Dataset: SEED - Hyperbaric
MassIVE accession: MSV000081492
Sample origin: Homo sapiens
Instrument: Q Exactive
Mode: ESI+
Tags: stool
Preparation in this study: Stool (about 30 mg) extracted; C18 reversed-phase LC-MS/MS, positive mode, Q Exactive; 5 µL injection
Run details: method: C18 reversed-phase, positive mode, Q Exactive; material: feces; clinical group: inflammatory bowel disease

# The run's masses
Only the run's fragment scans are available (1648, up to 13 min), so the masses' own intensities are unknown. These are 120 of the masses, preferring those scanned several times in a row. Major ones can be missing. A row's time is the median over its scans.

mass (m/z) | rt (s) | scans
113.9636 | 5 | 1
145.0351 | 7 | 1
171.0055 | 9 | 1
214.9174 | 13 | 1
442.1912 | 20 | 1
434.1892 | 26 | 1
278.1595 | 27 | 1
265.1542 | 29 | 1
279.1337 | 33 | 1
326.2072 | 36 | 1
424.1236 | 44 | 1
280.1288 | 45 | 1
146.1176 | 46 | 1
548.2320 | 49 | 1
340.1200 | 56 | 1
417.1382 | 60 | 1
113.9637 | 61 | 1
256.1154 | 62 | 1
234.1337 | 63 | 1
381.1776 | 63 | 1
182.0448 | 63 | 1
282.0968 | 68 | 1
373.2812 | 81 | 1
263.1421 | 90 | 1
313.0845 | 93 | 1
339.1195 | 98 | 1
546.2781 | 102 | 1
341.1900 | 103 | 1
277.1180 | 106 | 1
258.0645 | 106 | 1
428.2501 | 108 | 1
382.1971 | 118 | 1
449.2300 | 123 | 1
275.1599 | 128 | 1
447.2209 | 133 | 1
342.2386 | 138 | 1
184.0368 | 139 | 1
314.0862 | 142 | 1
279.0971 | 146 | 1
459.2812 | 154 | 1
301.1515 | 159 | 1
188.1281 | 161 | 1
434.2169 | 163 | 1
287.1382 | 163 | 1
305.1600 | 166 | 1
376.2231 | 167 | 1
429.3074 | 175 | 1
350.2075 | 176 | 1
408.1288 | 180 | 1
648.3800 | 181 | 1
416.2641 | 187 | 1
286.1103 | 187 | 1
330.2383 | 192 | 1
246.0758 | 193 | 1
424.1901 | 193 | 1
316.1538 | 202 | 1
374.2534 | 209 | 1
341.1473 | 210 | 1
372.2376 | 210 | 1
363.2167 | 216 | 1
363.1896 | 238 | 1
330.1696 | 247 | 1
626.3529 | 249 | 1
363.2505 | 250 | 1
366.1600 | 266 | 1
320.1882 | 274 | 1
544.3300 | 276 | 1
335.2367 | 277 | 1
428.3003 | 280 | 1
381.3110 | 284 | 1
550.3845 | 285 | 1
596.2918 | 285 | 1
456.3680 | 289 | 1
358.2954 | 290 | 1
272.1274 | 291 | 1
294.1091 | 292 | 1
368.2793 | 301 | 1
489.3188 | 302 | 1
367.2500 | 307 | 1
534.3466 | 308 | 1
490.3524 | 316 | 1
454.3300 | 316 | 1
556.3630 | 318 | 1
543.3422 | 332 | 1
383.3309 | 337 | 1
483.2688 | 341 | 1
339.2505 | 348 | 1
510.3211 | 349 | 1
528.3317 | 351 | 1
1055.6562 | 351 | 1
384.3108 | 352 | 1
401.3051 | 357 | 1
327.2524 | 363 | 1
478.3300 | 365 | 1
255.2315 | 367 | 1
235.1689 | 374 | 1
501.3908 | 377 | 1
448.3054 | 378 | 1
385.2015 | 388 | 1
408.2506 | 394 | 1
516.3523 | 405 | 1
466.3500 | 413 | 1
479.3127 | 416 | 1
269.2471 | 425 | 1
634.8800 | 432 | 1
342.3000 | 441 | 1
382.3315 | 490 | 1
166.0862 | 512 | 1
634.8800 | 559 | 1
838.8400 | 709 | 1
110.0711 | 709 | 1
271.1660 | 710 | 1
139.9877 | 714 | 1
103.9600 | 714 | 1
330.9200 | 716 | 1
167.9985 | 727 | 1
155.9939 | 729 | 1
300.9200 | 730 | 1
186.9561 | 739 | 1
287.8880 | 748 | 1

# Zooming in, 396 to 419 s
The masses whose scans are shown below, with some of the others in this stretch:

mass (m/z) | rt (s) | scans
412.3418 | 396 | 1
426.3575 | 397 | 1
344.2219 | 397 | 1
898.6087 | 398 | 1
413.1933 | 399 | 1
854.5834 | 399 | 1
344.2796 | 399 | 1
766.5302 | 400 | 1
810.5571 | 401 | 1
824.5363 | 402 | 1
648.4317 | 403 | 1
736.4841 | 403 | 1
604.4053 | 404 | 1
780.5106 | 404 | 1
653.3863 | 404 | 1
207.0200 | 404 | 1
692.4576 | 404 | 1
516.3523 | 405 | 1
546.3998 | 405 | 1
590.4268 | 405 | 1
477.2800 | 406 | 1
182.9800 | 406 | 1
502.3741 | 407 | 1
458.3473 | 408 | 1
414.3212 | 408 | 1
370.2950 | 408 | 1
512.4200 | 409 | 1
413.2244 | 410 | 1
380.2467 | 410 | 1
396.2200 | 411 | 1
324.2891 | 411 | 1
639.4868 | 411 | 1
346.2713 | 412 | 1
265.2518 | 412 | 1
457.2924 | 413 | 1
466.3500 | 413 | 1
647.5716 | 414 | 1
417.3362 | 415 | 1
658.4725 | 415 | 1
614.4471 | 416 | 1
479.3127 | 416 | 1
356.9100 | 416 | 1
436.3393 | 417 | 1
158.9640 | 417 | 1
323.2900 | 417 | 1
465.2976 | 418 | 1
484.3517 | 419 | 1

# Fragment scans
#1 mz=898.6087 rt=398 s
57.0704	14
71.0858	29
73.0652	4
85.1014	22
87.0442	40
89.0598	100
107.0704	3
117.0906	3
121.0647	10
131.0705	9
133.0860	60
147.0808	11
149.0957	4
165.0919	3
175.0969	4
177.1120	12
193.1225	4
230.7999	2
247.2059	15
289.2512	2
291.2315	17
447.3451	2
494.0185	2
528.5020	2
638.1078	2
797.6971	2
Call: [M+NH4]+ of C45H84O16; a weak lead is CCCCCCCCCc1ccc(OCCOCCOCCOCCOCCOCCOCCOCCOCCOCCOCCOCCOCCOCCOCCO)cc1 or something close to it. (p = 0.52). Class: Phenol ethers.
Ranked candidates for C45H84O16 [M+NH4]+: 0.38 CCCCCCCCCc1ccc(OCCOCCOCCOCCOCCOCCOCCOCCOCCOCCOCCOCCOCCOCCOCCO)cc1 | 0.06 CCCCCCCCCc1ccccc1OCCOCCOCCOCCOCCOCCOCCOCCOCCOCCOCCOCCOCCOCCOCCO | 0.04 CCC(C)CCC(CC)c1ccc(OCCOCCOCCOCCOCCOCCOCCOCCOCCOCCOCCOCCOCCOCCOCCO)cc1 | 0.04 CCCCCCC(C)(C)c1ccc(OCCOCCOCCOCCOCCOCCOCCOCCOCCOCCOCCOCCOCCOCCOCCO)cc1 | 0.03 CCCCCC(C)(CC)c1ccc(OCCOCCOCCOCCOCCOCCOCCOCCOCCOCCOCCOCCOCCOCCOCCO)cc1 | 0.45 none of these

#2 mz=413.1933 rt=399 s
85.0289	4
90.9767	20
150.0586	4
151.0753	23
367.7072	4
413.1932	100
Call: Ion formula probably C22H30NaO6+.

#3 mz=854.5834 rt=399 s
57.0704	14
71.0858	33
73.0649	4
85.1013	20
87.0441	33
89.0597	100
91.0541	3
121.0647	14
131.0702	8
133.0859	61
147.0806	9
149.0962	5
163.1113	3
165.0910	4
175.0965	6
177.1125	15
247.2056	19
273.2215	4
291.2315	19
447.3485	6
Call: [M+NH4]+ of C43H80O15; a weak lead is CCCCCCCCCc1ccc(OCCOCCOCCOCCOCCOCCOCCOCCOCCOCCOCCOCCOCCOCCO)cc1 or something close to it. (p = 0.52). Class: Phenol ethers.
Ranked candidates for C43H80O15 [M+NH4]+: 0.33 CCCCCCCCCc1ccc(OCCOCCOCCOCCOCCOCCOCCOCCOCCOCCOCCOCCOCCOCCO)cc1 | 0.06 CCC(C)CCC(CC)c1ccc(OCCOCCOCCOCCOCCOCCOCCOCCOCCOCCOCCOCCOCCOCCO)cc1 | 0.04 CCCCCCC(C)(C)c1ccc(OCCOCCOCCOCCOCCOCCOCCOCCOCCOCCOCCOCCOCCOCCO)cc1 | 0.57 none of these

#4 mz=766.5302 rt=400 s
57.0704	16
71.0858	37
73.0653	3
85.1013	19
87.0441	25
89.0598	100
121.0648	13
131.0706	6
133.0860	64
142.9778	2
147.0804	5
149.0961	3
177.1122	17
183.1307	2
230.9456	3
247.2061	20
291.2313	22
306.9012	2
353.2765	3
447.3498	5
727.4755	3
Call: [M+NH4]+ of C39H72O13; a weak lead is CCCCCCCCCc1ccc(OCCOCCOCCOCCOCCOCCOCCOCCOCCOCCOCCOCCO)cc1 or something close to it. (p = 0.53). Class: Phenol ethers.
Ranked candidates for C39H72O13 [M+NH4]+: 0.34 CCCCCCCCCc1ccc(OCCOCCOCCOCCOCCOCCOCCOCCOCCOCCOCCOCCO)cc1 | 0.10 CCCCCCC(C)(C)c1ccc(OCCOCCOCCOCCOCCOCCOCCOCCOCCOCCOCCOCCO)cc1 | 0.06 CCC(C)CCC(CC)c1ccc(OCCOCCOCCOCCOCCOCCOCCOCCOCCOCCOCCOCCO)cc1 | 0.03 CCCCC(CCCC)c1ccc(OCCOCCOCCOCCOCCOCCOCCOCCOCCOCCOCCOCCO)cc1 | 0.47 none of these

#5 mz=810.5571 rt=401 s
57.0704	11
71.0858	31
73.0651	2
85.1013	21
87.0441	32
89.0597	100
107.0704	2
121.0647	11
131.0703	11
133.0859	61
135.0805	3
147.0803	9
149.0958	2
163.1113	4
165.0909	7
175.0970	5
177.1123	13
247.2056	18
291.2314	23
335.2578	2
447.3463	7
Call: [M+NH4]+ of C41H76O14; a weak lead is CCCCCCCCCc1ccc(OCCOCCOCCOCCOCCOCCOCCOCCOCCOCCOCCOCCOCCO)cc1 or something close to it. (p = 0.52).
Ranked candidates for C41H76O14 [M+NH4]+: 0.23 CCCCCCCCCc1ccc(OCCOCCOCCOCCOCCOCCOCCOCCOCCOCCOCCOCCOCCO)cc1 | 0.05 CCCCCCC(C)(C)c1ccc(OCCOCCOCCOCCOCCOCCOCCOCCOCCOCCOCCOCCOCCO)cc1 | 0.05 CCC(C)CCC(CC)c1ccc(OCCOCCOCCOCCOCCOCCOCCOCCOCCOCCOCCOCCOCCO)cc1 | 0.03 CCCCCC(C)(CC)c1ccc(OCCOCCOCCOCCOCCOCCOCCOCCOCCOCCOCCOCCOCCO)cc1 | 0.64 none of these

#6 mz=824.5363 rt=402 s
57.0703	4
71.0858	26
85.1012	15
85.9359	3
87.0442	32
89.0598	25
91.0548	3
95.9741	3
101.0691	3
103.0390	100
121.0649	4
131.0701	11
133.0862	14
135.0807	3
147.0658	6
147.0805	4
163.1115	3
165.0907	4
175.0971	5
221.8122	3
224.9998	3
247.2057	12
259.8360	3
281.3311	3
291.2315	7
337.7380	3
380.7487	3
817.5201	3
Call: [M+NH4]+ of C41H74O15; best candidate, uncertain: CCCCCCCCCc1ccc(OCCOCCOCCOCCOCCOCCOCCOCCOCCOCCOCCOCCOCC(=O)O)cc1. (p = 0.63). Class: Phenol ethers.
Ranked candidates for C41H74O15 [M+NH4]+: 0.63 CCCCCCCCCc1ccc(OCCOCCOCCOCCOCCOCCOCCOCCOCCOCCOCCOCCOCC(=O)O)cc1 | 0.06 CCC(C)CCC(CC)c1ccc(OCCOCCOCCOCCOCCOCCOCCOCCOCCOCCOCCOCCOCC(=O)O)cc1 | 0.03 CCCCCCCCc1ccc(OCCOCCOCCOCCOCCOCCOCCOCCOCCOCCOCCOCCOCC(=O)OC)cc1 | 0.28 none of these

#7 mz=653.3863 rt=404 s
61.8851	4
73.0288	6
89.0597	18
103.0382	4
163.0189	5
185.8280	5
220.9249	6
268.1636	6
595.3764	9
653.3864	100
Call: Likely formula C33H58O11 ([M+Na]+, ion C33H58NaO11+). Another ion of the same compound would help confirm this. (p = 0.93)

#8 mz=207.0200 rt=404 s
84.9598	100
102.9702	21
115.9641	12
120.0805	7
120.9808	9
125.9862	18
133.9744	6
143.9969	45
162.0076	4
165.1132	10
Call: Reads as calcium adduct ion (CaC8H9NO3+). (p = 0.66)

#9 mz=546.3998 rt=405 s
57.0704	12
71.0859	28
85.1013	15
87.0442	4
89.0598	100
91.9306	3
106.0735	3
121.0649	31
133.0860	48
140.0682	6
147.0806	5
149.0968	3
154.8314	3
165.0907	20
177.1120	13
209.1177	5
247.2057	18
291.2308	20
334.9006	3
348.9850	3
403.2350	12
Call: Likely formula C29H52O8 ([M+NH4]+, ion C29H56NO8+). (p = 0.98). Class: Phenol ethers.
Ranked candidates for C29H52O8 [M+NH4]+: 0.49 CCCCCCCCCc1ccc(OCCOCCOCCOCCOCCOCCOCCO)cc1 | 0.06 CCCCCCC(C)(C)c1ccc(OCCOCCOCCOCCOCCOCCOCCO)cc1 | 0.05 CCC(C)CCC(CC)c1ccc(OCCOCCOCCOCCOCCOCCOCCO)cc1 | 0.03 CC(C)CCCCCCc1ccc(OCCOCCOCCOCCOCCOCCOCCO)cc1 | 0.37 none of these

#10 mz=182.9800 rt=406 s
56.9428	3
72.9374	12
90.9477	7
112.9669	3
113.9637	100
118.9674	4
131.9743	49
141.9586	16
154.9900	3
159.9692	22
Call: Likely inorganic or metal-containing ion. (p = 0.80)

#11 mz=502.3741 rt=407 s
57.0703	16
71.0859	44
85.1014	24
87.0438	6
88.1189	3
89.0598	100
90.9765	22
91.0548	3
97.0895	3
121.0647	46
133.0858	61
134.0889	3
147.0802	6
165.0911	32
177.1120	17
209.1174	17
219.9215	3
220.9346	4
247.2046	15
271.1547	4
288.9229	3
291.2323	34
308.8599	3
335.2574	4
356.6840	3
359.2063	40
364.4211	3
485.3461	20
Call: Likely formula C27H48O7 ([M+NH4]+, ion C27H52NO7+). (p = 0.97). Class: Benzene and substituted derivatives.
Ranked candidates for C27H48O7 [M+NH4]+: 0.21 CCCCCCC(C)(C)c1ccc(OCCOCCOCCOCCOCCOCCO)cc1 | 0.14 CCCCCCCCCc1ccc(OCCOCCOCCOCCOCCOCCO)cc1 | 0.65 none of these

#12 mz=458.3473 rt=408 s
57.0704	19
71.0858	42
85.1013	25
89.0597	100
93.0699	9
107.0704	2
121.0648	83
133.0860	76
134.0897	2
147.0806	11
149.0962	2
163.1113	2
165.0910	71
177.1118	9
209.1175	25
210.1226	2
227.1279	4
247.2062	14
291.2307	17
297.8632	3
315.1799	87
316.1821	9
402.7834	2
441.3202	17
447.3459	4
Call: Likely formula C25H44O6 ([M+NH4]+, ion C25H48NO6+). (p = 0.98). Class: Benzene and substituted derivatives.
Ranked candidates for C25H44O6 [M+NH4]+: 0.28 CCCCCCC(C)(C)c1ccc(OCCOCCOCCOCCOCCO)cc1 | 0.14 CCCCCCCCCc1ccc(OCCOCCOCCOCCOCCO)cc1 | 0.58 none of these

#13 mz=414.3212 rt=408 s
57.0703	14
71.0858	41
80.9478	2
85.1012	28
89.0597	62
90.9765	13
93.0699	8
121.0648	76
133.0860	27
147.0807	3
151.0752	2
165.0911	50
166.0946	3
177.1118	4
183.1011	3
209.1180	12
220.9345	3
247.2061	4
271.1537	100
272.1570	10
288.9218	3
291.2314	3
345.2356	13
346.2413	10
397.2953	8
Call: [M+NH4]+ of C23H40O5; a weak lead is nonoxynol 4, CCCCCCCCCc1ccc(OCCOCCOCCOCCO)cc1 or something close to it. (p = 0.51)

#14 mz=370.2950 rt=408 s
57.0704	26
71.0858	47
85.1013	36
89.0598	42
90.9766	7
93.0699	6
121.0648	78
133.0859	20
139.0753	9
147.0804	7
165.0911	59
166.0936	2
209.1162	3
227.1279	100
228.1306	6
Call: Likely formula C21H36O4 ([M+NH4]+, ion C21H40NO4+). (p = 0.97). Class: Phenol ethers.
Ranked candidates for C21H36O4 [M+NH4]+: 0.29 CCCCCCC(C)(C)c1ccc(OCCOCCOCCO)cc1 | 0.71 none of these

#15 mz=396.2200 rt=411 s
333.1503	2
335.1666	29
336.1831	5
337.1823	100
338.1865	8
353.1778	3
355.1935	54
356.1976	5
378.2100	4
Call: Candidate ion formulas, none certain: C21H34NO4S+ 0.79. If right, neutral C21H33NO4S, [M+H]+.

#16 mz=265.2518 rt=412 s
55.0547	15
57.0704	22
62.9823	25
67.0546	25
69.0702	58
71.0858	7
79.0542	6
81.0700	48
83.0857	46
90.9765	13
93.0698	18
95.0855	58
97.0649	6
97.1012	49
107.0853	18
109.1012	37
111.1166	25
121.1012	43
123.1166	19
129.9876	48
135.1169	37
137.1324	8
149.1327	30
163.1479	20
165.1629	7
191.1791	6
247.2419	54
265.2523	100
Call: Composition C18H33O+; not identified further. (p = 1.00) Class: Fatty Acyls.

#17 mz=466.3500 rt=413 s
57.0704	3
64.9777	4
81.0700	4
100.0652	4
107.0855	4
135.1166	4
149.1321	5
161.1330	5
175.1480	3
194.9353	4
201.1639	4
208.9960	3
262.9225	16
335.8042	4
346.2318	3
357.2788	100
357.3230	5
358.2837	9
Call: Likely formula C27H44O5 ([M+NH4]+, ion C27H48NO5+). (p = 0.82). Class: Steroids and steroid derivatives.
Ranked candidates for C27H44O5 [M+NH4]+: 0.07 CCC(=O)OC1CCC2(C)C(C1)CC(O)C1C2CCC2(C)C(C(C)CCC(=O)O)CCC12 (in silico) | 0.03 CCC(=O)OC1CCC2(C)C(CCC3C2CC(O)C2(C)C(C(C)CCC(=O)O)CCC32)C1 (in silico) | 0.90 none of these

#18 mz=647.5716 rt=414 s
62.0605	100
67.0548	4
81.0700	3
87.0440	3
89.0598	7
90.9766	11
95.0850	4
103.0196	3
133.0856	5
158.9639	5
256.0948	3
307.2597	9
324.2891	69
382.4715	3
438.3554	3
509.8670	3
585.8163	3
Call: Composition C40H75N2O4+; not identified further. (p = 0.94)

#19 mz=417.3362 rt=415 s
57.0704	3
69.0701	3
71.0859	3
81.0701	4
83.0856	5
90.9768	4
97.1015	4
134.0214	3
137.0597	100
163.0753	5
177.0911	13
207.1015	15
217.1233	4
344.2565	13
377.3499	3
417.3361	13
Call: Composition C27H45O3+; not identified further. (p = 0.99)

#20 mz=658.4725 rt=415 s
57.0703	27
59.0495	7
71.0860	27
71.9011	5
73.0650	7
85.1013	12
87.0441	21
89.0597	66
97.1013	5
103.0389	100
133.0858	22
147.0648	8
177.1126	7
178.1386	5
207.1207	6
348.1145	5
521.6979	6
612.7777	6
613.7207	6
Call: [M+NH4]+ of C32H64O12; a weak lead is CCCCCCCCCCCCOCCOCCOCCOCCOCCOCCOCCOCCOCCOCC(=O)O or something close to it. (p = 0.69) Class: Carboxylic acids and derivatives.

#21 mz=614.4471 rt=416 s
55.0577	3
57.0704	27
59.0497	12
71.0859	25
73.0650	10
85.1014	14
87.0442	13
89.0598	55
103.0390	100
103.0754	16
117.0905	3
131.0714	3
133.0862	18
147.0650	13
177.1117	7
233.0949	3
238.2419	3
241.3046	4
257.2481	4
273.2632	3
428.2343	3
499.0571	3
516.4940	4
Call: Likely CCCCCCCCCCCCOCCOCCOCCOCCOCCOCCOCCOCCOCC(=O)O or a close isomer (C30H60O11, [M+NH4]+). (p = 0.73) Class: Carboxylic acids and derivatives.

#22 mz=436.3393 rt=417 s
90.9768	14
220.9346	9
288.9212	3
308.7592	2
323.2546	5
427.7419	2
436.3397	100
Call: Composition C24H47NNaO4+; not identified further. Another ion of the same compound would help confirm this.

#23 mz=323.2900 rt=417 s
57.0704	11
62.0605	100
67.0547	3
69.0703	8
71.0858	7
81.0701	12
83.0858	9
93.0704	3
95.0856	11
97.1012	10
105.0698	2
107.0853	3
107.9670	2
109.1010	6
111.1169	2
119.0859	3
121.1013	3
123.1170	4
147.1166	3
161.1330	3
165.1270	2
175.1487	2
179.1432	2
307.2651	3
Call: Fragments with one fitting formula: 97.1012 C7H13+, 95.0856 C7H11+, 81.0701 C6H9+, 62.0605 C2H8NO+, 57.0704 C4H9+.

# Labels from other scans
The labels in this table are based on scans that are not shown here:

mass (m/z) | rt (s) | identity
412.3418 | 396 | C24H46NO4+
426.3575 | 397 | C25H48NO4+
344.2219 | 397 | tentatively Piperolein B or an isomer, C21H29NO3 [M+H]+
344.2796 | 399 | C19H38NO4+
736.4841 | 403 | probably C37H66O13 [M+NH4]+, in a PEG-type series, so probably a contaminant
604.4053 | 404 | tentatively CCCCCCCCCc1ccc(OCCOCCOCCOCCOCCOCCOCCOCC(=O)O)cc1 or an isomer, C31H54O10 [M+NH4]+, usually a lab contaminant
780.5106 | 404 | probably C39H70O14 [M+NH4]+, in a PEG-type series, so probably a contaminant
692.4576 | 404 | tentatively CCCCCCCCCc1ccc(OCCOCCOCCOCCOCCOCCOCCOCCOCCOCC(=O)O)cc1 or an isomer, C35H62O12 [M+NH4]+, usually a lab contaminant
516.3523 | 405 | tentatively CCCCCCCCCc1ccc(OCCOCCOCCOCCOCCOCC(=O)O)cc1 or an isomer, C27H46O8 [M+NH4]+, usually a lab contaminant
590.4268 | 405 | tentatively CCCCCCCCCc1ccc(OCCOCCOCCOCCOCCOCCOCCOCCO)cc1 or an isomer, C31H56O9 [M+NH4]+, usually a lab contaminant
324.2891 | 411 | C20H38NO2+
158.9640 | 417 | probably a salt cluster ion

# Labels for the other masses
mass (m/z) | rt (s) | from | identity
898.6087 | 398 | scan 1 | tentatively CCCCCCCCCc1ccc(OCCOCCOCCOCCOCCOCCOCCOCCOCCOCCOCCOCCOCCOCCOCCO)cc1 or an isomer, C45H84O16 [M+NH4]+, usually a lab contaminant
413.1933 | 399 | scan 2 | tentatively C22H30NaO6+
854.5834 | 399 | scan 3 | tentatively CCCCCCCCCc1ccc(OCCOCCOCCOCCOCCOCCOCCOCCOCCOCCOCCOCCOCCOCCO)cc1 or an isomer, C43H80O15 [M+NH4]+, usually a lab contaminant
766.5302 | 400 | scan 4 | tentatively CCCCCCCCCc1ccc(OCCOCCOCCOCCOCCOCCOCCOCCOCCOCCOCCOCCO)cc1 or an isomer, C39H72O13 [M+NH4]+, usually a lab contaminant
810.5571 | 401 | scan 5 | tentatively CCCCCCCCCc1ccc(OCCOCCOCCOCCOCCOCCOCCOCCOCCOCCOCCOCCOCCO)cc1 or an isomer, C41H76O14 [M+NH4]+, usually a lab contaminant
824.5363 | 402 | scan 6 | tentatively CCCCCCCCCc1ccc(OCCOCCOCCOCCOCCOCCOCCOCCOCCOCCOCCOCCOCC(=O)O)cc1, C41H74O15 [M+NH4]+, usually a lab contaminant
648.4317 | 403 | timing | probably [M+NH4]+ of the molecule that gives 653.3863 (C33H58O11)
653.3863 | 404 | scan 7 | probably C33H58O11 [M+Na]+
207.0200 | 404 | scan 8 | probably a calcium adduct ion
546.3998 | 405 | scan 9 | probably C29H52O8 [M+NH4]+, in a PEG-type series, so probably a contaminant
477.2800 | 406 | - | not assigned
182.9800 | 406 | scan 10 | probably an inorganic or metal-containing ion
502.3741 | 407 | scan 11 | probably C27H48O7 [M+NH4]+, in a PEG-type series, so probably a contaminant
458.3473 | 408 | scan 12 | probably C25H44O6 [M+NH4]+, in a PEG-type series, so probably a contaminant
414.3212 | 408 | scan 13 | tentatively nonoxynol 4 or an isomer, C23H40O5 [M+NH4]+, usually a lab contaminant
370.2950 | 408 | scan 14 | probably C21H36O4 [M+NH4]+, in a PEG-type series, so probably a contaminant
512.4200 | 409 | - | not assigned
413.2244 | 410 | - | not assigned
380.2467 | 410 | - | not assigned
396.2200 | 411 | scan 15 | not assigned
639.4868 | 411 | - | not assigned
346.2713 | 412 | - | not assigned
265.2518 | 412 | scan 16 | C18H33O+
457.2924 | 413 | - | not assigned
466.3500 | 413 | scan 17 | probably C27H44O5 [M+NH4]+
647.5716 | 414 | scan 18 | C40H75N2O4+
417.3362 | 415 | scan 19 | C27H45O3+
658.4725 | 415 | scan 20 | tentatively CCCCCCCCCCCCOCCOCCOCCOCCOCCOCCOCCOCCOCCOCC(=O)O or an isomer, C32H64O12 [M+NH4]+, usually a lab contaminant
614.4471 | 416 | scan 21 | likely CCCCCCCCCCCCOCCOCCOCCOCCOCCOCCOCCOCCOCC(=O)O or an isomer, C30H60O11 [M+NH4]+, usually a lab contaminant
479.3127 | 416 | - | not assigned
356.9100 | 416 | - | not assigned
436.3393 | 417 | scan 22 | probably C24H47NNaO4+
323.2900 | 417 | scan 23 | not assigned
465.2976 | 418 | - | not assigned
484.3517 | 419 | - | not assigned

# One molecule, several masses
- At 404 s, 2 masses probably come from one molecule, C33H58O11: 653.3863 [M+Na]+ and 648.4317 [M+NH4]+.